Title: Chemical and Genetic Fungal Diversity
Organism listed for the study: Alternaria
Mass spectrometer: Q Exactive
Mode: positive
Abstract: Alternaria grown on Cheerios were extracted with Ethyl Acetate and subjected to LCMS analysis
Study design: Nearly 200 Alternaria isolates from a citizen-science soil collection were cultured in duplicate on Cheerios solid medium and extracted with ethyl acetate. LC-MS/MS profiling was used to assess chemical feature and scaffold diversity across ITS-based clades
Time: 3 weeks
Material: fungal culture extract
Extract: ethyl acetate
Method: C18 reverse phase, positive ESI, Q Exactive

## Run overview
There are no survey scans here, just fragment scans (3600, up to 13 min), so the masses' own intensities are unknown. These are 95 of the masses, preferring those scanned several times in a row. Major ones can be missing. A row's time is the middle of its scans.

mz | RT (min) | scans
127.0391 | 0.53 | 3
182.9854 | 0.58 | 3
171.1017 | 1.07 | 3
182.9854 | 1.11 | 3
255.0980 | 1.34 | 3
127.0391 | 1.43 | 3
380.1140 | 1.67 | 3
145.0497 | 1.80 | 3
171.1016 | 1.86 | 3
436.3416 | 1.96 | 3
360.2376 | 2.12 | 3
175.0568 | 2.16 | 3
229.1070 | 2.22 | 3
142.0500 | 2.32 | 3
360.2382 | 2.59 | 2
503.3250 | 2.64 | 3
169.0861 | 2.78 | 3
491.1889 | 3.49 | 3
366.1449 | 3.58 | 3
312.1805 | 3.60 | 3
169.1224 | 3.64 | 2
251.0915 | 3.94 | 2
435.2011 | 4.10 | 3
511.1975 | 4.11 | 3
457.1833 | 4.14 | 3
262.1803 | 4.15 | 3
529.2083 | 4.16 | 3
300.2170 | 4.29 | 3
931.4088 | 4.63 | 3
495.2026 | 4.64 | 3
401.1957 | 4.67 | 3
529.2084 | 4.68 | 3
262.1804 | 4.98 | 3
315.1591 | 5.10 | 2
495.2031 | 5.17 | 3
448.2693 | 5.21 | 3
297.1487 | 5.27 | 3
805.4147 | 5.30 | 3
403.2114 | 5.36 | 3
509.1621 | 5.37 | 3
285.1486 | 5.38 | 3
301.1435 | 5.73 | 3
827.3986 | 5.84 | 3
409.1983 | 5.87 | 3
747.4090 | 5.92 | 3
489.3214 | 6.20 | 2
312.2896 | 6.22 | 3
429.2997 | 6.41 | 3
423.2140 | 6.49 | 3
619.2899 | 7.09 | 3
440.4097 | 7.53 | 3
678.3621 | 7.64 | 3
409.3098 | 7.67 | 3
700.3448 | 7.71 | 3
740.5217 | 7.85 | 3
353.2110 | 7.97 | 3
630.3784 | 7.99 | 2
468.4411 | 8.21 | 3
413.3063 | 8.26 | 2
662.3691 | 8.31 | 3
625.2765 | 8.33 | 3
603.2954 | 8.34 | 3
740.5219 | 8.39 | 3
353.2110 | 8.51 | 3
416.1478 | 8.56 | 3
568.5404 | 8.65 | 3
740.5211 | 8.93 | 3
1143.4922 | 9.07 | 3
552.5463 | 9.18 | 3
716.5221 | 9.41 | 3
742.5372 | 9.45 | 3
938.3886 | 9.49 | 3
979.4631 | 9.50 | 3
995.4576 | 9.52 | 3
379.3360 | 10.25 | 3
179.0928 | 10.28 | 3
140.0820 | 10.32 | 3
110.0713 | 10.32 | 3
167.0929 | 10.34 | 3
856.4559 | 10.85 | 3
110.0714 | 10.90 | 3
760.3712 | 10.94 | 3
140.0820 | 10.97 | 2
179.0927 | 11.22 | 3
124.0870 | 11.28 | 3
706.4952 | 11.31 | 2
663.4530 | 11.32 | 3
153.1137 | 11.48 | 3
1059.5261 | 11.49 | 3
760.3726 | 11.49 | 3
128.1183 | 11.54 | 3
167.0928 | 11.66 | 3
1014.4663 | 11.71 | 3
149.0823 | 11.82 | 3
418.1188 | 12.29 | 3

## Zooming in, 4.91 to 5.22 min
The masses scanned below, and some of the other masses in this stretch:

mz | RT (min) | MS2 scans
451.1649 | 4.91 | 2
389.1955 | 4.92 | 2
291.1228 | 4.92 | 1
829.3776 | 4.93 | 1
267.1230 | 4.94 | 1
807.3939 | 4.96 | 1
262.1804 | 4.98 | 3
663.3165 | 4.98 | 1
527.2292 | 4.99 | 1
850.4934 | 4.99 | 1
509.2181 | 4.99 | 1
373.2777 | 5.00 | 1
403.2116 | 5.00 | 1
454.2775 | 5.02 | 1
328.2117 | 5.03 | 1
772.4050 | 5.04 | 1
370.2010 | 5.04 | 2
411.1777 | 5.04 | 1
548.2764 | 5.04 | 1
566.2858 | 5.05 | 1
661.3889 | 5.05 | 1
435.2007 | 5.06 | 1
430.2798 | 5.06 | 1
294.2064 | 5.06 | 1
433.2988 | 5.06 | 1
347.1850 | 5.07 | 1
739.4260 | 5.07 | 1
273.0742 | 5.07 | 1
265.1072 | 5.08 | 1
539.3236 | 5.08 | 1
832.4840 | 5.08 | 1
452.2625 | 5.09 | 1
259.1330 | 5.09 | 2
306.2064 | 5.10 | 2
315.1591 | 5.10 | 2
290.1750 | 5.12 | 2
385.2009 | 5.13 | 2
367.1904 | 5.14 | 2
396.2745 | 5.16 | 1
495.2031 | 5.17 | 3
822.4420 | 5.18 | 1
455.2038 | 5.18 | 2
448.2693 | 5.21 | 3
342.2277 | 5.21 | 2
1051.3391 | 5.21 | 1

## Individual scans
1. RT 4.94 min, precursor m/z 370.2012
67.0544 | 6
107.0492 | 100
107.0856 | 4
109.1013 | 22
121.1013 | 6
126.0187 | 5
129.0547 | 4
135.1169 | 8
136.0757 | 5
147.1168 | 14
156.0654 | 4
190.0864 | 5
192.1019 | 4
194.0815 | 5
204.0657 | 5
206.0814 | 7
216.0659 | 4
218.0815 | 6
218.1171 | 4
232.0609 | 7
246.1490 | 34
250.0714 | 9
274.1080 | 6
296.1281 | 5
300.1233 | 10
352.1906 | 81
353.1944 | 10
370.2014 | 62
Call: Composition C22H28NO4+; not identified further. Estimated probability 1.00.
Peak assignments: 370.2014: C22H28NO4+ precursor | 352.1906: C22H26NO3+ (loss of H2O) | 300.1233: C17H18NO4+ (loss of C5H10) | 296.1281: C18H18NO3+ (loss of C4H10O) | 274.1080: C15H16NO4+ (loss of C7H12) | 246.1490: C15H20NO2+ | 232.0609: C12H10NO4+ | 218.1171: C13H16NO2+ | 218.0815: C12H12NO3+ | 216.0659: C12H10NO3+ | 206.0814: C11H12NO3+ | 204.0657: C11H10NO3+ | 194.0815: C10H12NO3+ | 192.1019: C11H14NO2+ | 190.0864: C11H12NO2+ | 156.0654: C7H10NO3+ | 147.1168: C11H15+ | 136.0757: C8H10NO+ | 135.1169: C10H15+ | 129.0547: C6H9O3+ | 126.0187: C5H4NO3+ | 121.1013: C9H13+ | 109.1013: C8H13+ | 107.0856: C8H11+ | 107.0492: C7H7O+ | 67.0544: C5H7+

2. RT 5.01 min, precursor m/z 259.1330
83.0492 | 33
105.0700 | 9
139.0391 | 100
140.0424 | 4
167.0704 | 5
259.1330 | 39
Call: Composition C16H19O3+; not identified further. Estimated probability 1.00.
Peak assignments: 259.1330: C16H19O3+ precursor | 167.0704: C9H11O3+ (loss of C7H8) | 139.0391: C7H7O3+ | 105.0700: C8H9+ | 83.0492: C5H7O+

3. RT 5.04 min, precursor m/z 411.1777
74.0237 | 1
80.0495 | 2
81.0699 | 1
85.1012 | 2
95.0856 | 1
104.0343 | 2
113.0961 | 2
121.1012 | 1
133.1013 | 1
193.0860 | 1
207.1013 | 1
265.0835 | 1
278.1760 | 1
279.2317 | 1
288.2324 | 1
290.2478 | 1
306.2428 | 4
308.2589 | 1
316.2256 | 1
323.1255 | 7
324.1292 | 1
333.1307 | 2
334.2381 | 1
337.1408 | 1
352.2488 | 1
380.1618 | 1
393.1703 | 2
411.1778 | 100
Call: Best ion formula, uncertain: C22H28NaO6+. Estimated probability 0.62.
Peak assignments: 411.1778: C22H28NaO6+ precursor | 337.1408: C19H22NaO4+ (loss of C3H6O2) | 333.1307: C16H22NaO6+ (loss of C6H6) | 323.1255: C18H20NaO4+ (loss of C4H8O2) | 265.0835: C15H14NaO3+ | 207.1013: C12H15O3+ | 193.0860: C11H13O3+ | 133.1013: C10H13+ | 121.1012: C9H13+ | 113.0961: C7H13O+ | 95.0856: C7H11+ | 85.1012: C6H13+ | 81.0699: C6H9+

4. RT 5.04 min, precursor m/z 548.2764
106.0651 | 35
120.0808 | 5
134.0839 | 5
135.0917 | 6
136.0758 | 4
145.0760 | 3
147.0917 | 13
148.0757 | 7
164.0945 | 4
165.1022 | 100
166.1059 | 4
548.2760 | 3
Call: Low-mass fragments fit 165.1022 C9H13N2O+, 147.0917 C9H11N2+, 135.0917 C8H11N2+, 120.0808 C8H10N+, 106.0651 C7H8N+. Candidate ion formulas, none certain: C31H38N3O6+ 0.09. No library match.

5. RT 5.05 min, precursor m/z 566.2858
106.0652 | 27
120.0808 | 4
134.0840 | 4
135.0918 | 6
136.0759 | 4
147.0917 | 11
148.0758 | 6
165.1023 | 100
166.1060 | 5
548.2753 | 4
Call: Candidate ion formulas, none certain: C31H40N3O7+ 0.67. If right, neutral C31H39N3O7, [M+H]+. Assuming C31H40N3O7+: peaks explained: 548.2753 C31H38N3O6+, 165.1023 C9H13N2O+, 148.0758 C9H10NO+, 147.0917 C9H11N2+, 135.0918 C8H11N2+, 120.0808 C8H10N+, 106.0652 C7H8N+. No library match.

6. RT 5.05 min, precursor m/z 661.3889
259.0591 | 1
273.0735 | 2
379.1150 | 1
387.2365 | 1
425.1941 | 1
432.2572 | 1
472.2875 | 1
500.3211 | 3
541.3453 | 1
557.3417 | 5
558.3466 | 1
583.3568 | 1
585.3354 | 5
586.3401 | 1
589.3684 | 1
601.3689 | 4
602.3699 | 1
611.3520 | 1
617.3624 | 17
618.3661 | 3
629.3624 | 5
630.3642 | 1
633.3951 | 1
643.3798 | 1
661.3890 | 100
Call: Likely formula C31H54N6O8 ([M+Na]+, ion C31H54N6NaO8+). Estimated probability 0.89.
Peak assignments: 661.3890: C31H54N6NaO8+ precursor | 643.3798: C31H52N6NaO7+ (loss of H2O) | 633.3951: C30H54N6NaO7+ (loss of CO) | 629.3624: C30H50N6NaO7+ (loss of CH4O) | 617.3624: C29H50N6NaO7+ (loss of C2H4O) | 601.3689: C29H50N6NaO6+ (loss of C2H4O2) | 589.3684: C28H50N6NaO6+ (loss of C3H4O2) | 585.3354: C28H46N6NaO6+ (loss of C3H8O2) | 583.3568: C29H48N6NaO5+ (loss of C2H6O3) | 557.3417: C27H46N6NaO5+ | 425.1941: C23H30NaO6+ | 379.1150: C17H19N2O8+

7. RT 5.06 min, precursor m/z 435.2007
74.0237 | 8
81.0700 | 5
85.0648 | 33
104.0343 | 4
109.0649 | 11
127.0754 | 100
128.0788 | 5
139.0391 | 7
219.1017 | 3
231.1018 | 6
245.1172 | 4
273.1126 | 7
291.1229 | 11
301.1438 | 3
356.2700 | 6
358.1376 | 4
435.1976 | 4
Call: Best ion formula, uncertain: C23H31O8+. Estimated probability 0.59.
Peak assignments: 435.1976: C23H31O8+ precursor | 291.1229: C16H19O5+ | 273.1126: C16H17O4+ | 231.1018: C14H15O3+ | 139.0391: C7H7O3+ | 127.0754: C7H11O2+ | 109.0649: C7H9O+ | 85.0648: C5H9O+ | 81.0700: C6H9+

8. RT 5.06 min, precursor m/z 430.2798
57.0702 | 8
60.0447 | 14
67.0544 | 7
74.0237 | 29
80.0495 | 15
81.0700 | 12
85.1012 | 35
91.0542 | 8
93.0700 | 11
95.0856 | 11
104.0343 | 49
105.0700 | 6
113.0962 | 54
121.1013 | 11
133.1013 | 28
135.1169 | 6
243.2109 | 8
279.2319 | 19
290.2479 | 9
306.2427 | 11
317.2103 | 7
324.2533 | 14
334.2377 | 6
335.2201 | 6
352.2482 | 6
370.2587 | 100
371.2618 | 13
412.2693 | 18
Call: Likely formula C22H39NO7 ([M+H]+, ion C22H40NO7+). Estimated probability 0.93.
Peak assignments: 412.2693: C22H38NO6+ (loss of H2O) | 370.2587: C20H36NO5+ (loss of C2H4O2) | 352.2482: C20H34NO4+ (loss of C2H6O3) | 334.2377: C20H32NO3+ | 324.2533: C19H34NO3+ | 317.2103: C20H29O3+ | 306.2427: C19H32NO2+ | 290.2479: C19H32NO+ | 279.2319: C18H31O2+ | 135.1169: C10H15+ | 133.1013: C10H13+ | 121.1013: C9H13+ | 113.0962: C7H13O+ | 105.0700: C8H9+ | 104.0343: C3H6NO3+ | 95.0856: C7H11+ | 93.0700: C7H9+ | 91.0542: C7H7+ | 85.1012: C6H13+ | 81.0700: C6H9+ | 80.0495: C5H6N+ | 74.0237: C2H4NO2+ | 67.0544: C5H7+ | 60.0447: C2H6NO+ | 57.0702: C4H9+
Ranked candidates for C22H39NO7 [M+H]+: CCCCCCC(=O)CCCCCCC=CC(OC(C)=O)C(O)C(O)C(N)C(=O)O (in silico) (11%) | CCCCCCC(=O)CCCCCCC=CC(O)C(OC(C)=O)C(O)C(N)C(=O)O (in silico) (4%) | something else (85%)

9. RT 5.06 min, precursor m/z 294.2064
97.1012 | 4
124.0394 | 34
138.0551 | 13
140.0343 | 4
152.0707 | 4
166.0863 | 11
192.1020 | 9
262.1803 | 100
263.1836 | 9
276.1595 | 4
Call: Likely formula C17H27NO3 ([M+H]+, ion C17H28NO3+). Estimated probability 0.99. Class: Pyridines and derivatives.
Peak assignments: 262.1803: C16H24NO2+ (loss of CH4O) | 192.1020: C11H14NO2+ | 166.0863: C9H12NO2+ | 138.0551: C7H8NO2+ | 124.0394: C6H6NO2+

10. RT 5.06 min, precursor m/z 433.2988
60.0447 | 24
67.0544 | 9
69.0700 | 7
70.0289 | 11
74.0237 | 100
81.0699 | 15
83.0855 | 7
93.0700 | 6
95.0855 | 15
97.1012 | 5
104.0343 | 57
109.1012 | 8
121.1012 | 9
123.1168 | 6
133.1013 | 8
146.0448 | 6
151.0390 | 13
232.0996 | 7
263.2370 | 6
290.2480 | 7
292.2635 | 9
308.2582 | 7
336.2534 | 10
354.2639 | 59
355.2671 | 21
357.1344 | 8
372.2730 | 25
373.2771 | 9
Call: Likely 4-acetyloxy-2-amino-3,5,14-trihydroxyicos-6-enoic acid, CCCCCCC(O)CCCCCCC=CC(O)C(OC(C)=O)C(O)C(N)C(=O)O or a close isomer (C22H41NO7, [M+H]+). The selected precursor is its M+1 isotope peak. Estimated probability 0.73.

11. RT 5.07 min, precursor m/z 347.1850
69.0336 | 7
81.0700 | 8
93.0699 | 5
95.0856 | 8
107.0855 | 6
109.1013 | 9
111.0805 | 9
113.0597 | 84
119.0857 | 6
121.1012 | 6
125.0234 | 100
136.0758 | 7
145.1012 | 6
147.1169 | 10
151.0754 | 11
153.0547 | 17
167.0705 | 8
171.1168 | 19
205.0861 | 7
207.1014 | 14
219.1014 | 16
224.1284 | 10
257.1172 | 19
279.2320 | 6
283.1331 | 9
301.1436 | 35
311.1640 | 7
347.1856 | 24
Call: Composition C20H27O5+; not identified further. Estimated probability 0.97.
Peak assignments: 347.1856: C20H27O5+ precursor | 311.1640: C20H23O3+ (loss of 2 H2O) | 301.1436: C18H21O4+ (loss of C2H6O) | 283.1331: C18H19O3+ | 257.1172: C16H17O3+ (loss of C4H10O2) | 219.1014: C13H15O3+ | 207.1014: C12H15O3+ | 205.0861: C12H13O3+ | 171.1168: C13H15+ | 167.0705: C9H11O3+ | 153.0547: C8H9O3+ | 151.0754: C9H11O2+ | 147.1169: C11H15+ | 145.1012: C11H13+ | 125.0234: C6H5O3+ | 121.1012: C9H13+ | 119.0857: C9H11+ | 113.0597: C6H9O2+ | 111.0805: C7H11O+ | 109.1013: C8H13+ | 107.0855: C8H11+ | 95.0856: C7H11+ | 93.0699: C7H9+ | 81.0700: C6H9+ | 69.0336: C4H5O+

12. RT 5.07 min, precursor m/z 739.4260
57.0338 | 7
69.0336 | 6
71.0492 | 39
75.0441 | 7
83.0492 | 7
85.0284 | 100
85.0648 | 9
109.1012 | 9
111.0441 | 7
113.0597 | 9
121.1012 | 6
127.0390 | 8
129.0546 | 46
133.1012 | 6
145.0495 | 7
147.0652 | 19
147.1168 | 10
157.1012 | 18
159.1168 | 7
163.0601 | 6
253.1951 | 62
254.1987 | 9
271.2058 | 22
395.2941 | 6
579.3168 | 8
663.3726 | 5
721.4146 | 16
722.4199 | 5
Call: Tentatively CC1OC(OC2C(OC3CCC4(C)C(=CCC5C4CCC4(C)C5CC5OC6(CCC(CO)CO6)C(C)C54)C3)OC(CO)C(O)C2O)C(O)C(O)C1O or a related isomer (C39H62O13, [M+H]+). Estimated probability 0.52.
Peak assignments: 721.4146: C39H61O12+ (loss of H2O) | 663.3726: C36H55O11+ (loss of C3H8O2) | 579.3168: C31H47O10+ | 395.2941: C27H39O2+ | 271.2058: C19H27O+ | 253.1951: C19H25+ | 163.0601: C6H11O5+ | 159.1168: C12H15+ | 157.1012: C12H13+ | 147.1168: C11H15+ | 147.0652: C6H11O4+ | 145.0495: C6H9O4+ | 133.1012: C10H13+ | 129.0546: C6H9O3+ | 127.0390: C6H7O3+ | 121.1012: C9H13+ | 113.0597: C6H9O2+ | 111.0441: C6H7O2+ | 109.1012: C8H13+ | 85.0648: C5H9O+ | 85.0284: C4H5O2+ | 83.0492: C5H7O+ | 75.0441: C3H7O2+ | 71.0492: C4H7O+ | 69.0336: C4H5O+ | 57.0338: C3H5O+

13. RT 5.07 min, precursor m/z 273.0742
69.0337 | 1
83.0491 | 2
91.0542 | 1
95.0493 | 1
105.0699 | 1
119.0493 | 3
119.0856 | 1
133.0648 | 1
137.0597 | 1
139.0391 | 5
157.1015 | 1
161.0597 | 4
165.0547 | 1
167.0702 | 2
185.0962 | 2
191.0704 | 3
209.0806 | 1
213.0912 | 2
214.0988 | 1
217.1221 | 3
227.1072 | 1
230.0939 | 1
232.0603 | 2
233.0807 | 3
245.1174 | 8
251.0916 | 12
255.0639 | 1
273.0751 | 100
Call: Neutral losses: H2O to 255.0639. Low-mass fragments fit 139.0391 C7H7O3+, 119.0856 C9H11+, 105.0699 C8H9+, 95.0493 C6H7O+, 91.0542 C7H7+, 83.0491 C5H7O+, 69.0337 C4H5O+. No formula scored well. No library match.

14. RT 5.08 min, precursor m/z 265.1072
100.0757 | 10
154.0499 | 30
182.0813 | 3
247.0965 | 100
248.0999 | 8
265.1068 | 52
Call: Likely formula C14H16O5 ([M+H]+, ion C14H17O5+). A better scan would help confirm this. Estimated probability 0.83.
Peak assignments: 265.1068: C14H17O5+ precursor | 247.0965: C14H15O4+ (loss of H2O)
Ranked candidates for C14H16O5 [M+H]+: CC=CC=CC(=O)C1=C(O)C(C)=C(O)C(C)(O)C1=O (25%) | epoxysorbicillinol, CC=CC=CC(=O)C12OC1C(C)(O)C(=O)C(C)=C2O (11%) | CC1=C(O)C(C(=O)C=CC=CCO)=CC(C)(O)C1=O (4%) | something else (60%)

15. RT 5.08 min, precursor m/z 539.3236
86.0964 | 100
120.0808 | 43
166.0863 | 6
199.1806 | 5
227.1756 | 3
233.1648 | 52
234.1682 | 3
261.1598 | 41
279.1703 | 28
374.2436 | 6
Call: Likely formula C30H42N4O5 ([M+H]+, ion C30H43N4O5+). Estimated probability 1.00.
Peak assignments: 374.2436: C21H32N3O3+ | 279.1703: C15H23N2O3+ | 261.1598: C15H21N2O2+ | 233.1648: C14H21N2O+ | 199.1806: C11H23N2O+ | 166.0863: C9H12NO2+ | 120.0808: C8H10N+ | 86.0964: C5H12N+

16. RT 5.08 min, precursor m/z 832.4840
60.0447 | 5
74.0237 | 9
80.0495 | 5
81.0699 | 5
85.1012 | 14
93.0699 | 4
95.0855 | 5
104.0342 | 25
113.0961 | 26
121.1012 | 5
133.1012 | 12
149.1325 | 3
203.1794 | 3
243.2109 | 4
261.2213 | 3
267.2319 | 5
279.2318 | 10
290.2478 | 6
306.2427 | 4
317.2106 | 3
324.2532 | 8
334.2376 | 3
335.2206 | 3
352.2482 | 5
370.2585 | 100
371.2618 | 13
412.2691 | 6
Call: Low-mass fragments fit 133.1012 C10H13+, 121.1012 C9H13+, 113.0961 C7H13O+, 104.0342 C3H6NO3+, 85.1012 C6H13+, 80.0495 C5H6N+, 74.0237 C2H4NO2+. No formula scored well. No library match.

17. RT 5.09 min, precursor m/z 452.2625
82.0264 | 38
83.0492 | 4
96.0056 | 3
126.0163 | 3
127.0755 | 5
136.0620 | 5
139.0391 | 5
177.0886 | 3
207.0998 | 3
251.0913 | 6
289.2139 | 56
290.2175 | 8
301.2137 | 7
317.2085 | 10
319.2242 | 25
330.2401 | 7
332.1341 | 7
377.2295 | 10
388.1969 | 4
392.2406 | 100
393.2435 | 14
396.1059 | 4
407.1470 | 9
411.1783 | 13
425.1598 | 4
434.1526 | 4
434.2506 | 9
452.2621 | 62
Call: Comes out with scan 8, and together they fit one molecule, C22H39NO7, as [M+H]+ there and [M+Na]+ here. That would make the ion C22H39NNaO7+.
Peak assignments: 452.2621: C22H39NNaO7+ precursor | 434.2506: C22H37NNaO6+ (loss of H2O) | 392.2406: C20H35NNaO5+ (loss of C2H4O2) | 377.2295: C20H34NaO5+ (loss of C2H5NO2) | 330.2401: C19H33NNaO2+ | 319.2242: C18H32NaO3+ | 317.2085: C18H30NaO3+ | 301.2137: C18H30NaO2+ | 289.2139: C17H30NaO2+ | 139.0391: C7H7O3+ | 127.0755: C7H11O2+ | 82.0264: C2H5NNaO+

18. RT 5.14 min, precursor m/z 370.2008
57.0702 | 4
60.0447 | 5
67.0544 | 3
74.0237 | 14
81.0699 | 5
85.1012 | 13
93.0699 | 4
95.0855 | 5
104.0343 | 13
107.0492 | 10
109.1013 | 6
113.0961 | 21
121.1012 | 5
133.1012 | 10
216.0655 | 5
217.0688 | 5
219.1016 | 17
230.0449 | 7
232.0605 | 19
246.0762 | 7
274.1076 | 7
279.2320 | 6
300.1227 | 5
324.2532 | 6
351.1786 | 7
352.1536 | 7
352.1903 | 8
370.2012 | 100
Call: Best ion formula, uncertain: C22H28NO4+. Estimated probability 0.59.
Peak assignments: 370.2012: C22H28NO4+ precursor | 352.1903: C22H26NO3+ (loss of H2O) | 300.1227: C17H18NO4+ (loss of C5H10) | 274.1076: C15H16NO4+ (loss of C7H12) | 246.0762: C13H12NO4+ | 232.0605: C12H10NO4+ | 230.0449: C12H8NO4+ | 219.1016: C13H15O3+ | 216.0655: C12H10NO3+ | 133.1012: C10H13+ | 121.1012: C9H13+ | 113.0961: C7H13O+ | 109.1013: C8H13+ | 107.0492: C7H7O+ | 104.0343: C3H6NO3+ | 95.0855: C7H11+ | 93.0699: C7H9+ | 85.1012: C6H13+ | 81.0699: C6H9+ | 74.0237: C2H4NO2+ | 67.0544: C5H7+ | 60.0447: C2H6NO+ | 57.0702: C4H9+

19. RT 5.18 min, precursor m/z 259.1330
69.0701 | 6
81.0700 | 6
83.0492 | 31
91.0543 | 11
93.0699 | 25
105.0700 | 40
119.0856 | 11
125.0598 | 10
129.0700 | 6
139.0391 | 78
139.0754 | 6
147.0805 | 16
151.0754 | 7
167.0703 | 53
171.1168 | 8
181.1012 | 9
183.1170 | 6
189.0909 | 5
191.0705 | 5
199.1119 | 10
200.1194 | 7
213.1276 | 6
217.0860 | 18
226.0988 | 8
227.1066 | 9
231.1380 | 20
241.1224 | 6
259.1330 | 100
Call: Composition C16H19O3+; not identified further. Estimated probability 1.00.
Peak assignments: 259.1330: C16H19O3+ precursor | 241.1224: C16H17O2+ (loss of H2O) | 231.1380: C15H19O2+ (loss of CO) | 227.1066: C15H15O2+ (loss of CH4O) | 217.0860: C13H13O3+ (loss of C3H6) | 213.1276: C15H17O+ (loss of CH2O2) | 199.1119: C14H15O+ (loss of C2H4O2) | 191.0705: C11H11O3+ (loss of C5H8) | 189.0909: C12H13O2+ (loss of C4H6O) | 183.1170: C14H15+ (loss of C2H4O3) | 181.1012: C14H13+ (loss of C2H6O3) | 171.1168: C13H15+ (loss of C3H4O3) | 167.0703: C9H11O3+ (loss of C7H8) | 151.0754: C9H11O2+ | 147.0805: C10H11O+ | 139.0754: C8H11O2+ | 139.0391: C7H7O3+ | 129.0700: C10H9+ | 125.0598: C7H9O2+ | 119.0856: C9H11+ | 105.0700: C8H9+ | 93.0699: C7H9+ | 91.0543: C7H7+ | 83.0492: C5H7O+ | 81.0700: C6H9+ | 69.0701: C5H9+

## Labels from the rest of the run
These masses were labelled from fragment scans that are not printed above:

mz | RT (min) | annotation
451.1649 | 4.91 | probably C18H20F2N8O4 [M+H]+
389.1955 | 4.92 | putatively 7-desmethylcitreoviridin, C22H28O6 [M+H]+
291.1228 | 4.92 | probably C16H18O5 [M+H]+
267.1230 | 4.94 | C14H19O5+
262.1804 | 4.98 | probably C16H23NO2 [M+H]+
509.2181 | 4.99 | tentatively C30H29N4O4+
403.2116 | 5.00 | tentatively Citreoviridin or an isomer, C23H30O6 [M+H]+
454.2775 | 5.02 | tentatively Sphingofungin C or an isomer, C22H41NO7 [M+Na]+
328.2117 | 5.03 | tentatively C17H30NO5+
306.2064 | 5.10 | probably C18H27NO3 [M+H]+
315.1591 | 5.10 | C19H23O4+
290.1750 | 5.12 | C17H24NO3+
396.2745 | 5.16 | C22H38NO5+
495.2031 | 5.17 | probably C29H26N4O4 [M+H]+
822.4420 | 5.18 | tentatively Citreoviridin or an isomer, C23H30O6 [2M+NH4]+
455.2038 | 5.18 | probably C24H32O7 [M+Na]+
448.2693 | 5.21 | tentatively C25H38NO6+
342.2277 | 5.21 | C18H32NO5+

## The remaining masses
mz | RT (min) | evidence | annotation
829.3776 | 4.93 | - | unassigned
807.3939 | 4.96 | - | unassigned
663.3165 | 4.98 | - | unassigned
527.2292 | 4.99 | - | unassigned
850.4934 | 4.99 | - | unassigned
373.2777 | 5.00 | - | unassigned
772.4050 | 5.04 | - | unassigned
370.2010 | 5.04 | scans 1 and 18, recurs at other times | C22H28NO4+ (perhaps background, or a peak's tail)
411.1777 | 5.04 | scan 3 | tentatively C22H28NaO6+
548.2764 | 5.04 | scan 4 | unassigned
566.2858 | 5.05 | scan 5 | unassigned
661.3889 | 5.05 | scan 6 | probably C31H54N6O8 [M+Na]+
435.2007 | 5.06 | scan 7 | tentatively C23H31O8+
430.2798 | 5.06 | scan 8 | probably C22H39NO7 [M+H]+
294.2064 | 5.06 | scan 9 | probably C17H27NO3 [M+H]+
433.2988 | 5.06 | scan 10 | perhaps an isotope peak of C22H42NO7+
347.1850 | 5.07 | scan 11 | C20H27O5+
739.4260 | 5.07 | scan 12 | tentatively CC1OC(OC2C(OC3CCC4(C)C(=CCC5C4CCC4(C)C5CC5OC6(CCC(CO)CO6)C(C)C54)C3)OC(CO)C(O)C2O)C(O)C(O)C1O or an isomer, C39H62O13 [M+H]+
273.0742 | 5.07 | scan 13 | unassigned
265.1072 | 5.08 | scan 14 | probably C14H16O5 [M+H]+
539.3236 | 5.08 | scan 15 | probably C30H42N4O5 [M+H]+
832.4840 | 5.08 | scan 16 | unassigned
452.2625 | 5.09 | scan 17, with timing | probably [M+Na]+ of the molecule that gives 430.2798 (C22H39NO7)
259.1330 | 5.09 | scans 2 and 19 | C16H19O3+
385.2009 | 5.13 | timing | probably [M+H-H2O]+ of the molecule that gives 822.4420 (tentatively Citreoviridin or an isomer)
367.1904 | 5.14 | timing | probably [M+H-2H2O]+ of the molecule that gives 822.4420 (tentatively Citreoviridin or an isomer)
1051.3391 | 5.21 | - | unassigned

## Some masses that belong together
- At 5.06 min, 2 masses probably come from one molecule, C22H39NO7: 430.2798 [M+H]+ and 452.2625 [M+Na]+.
- At 5.18 min, 3 masses probably come from one molecule, tentatively Citreoviridin or an isomer (C23H30O6): 822.4420 [2M+NH4]+, 385.2009 [M+H-H2O]+ and 367.1904 [M+H-2H2O]+.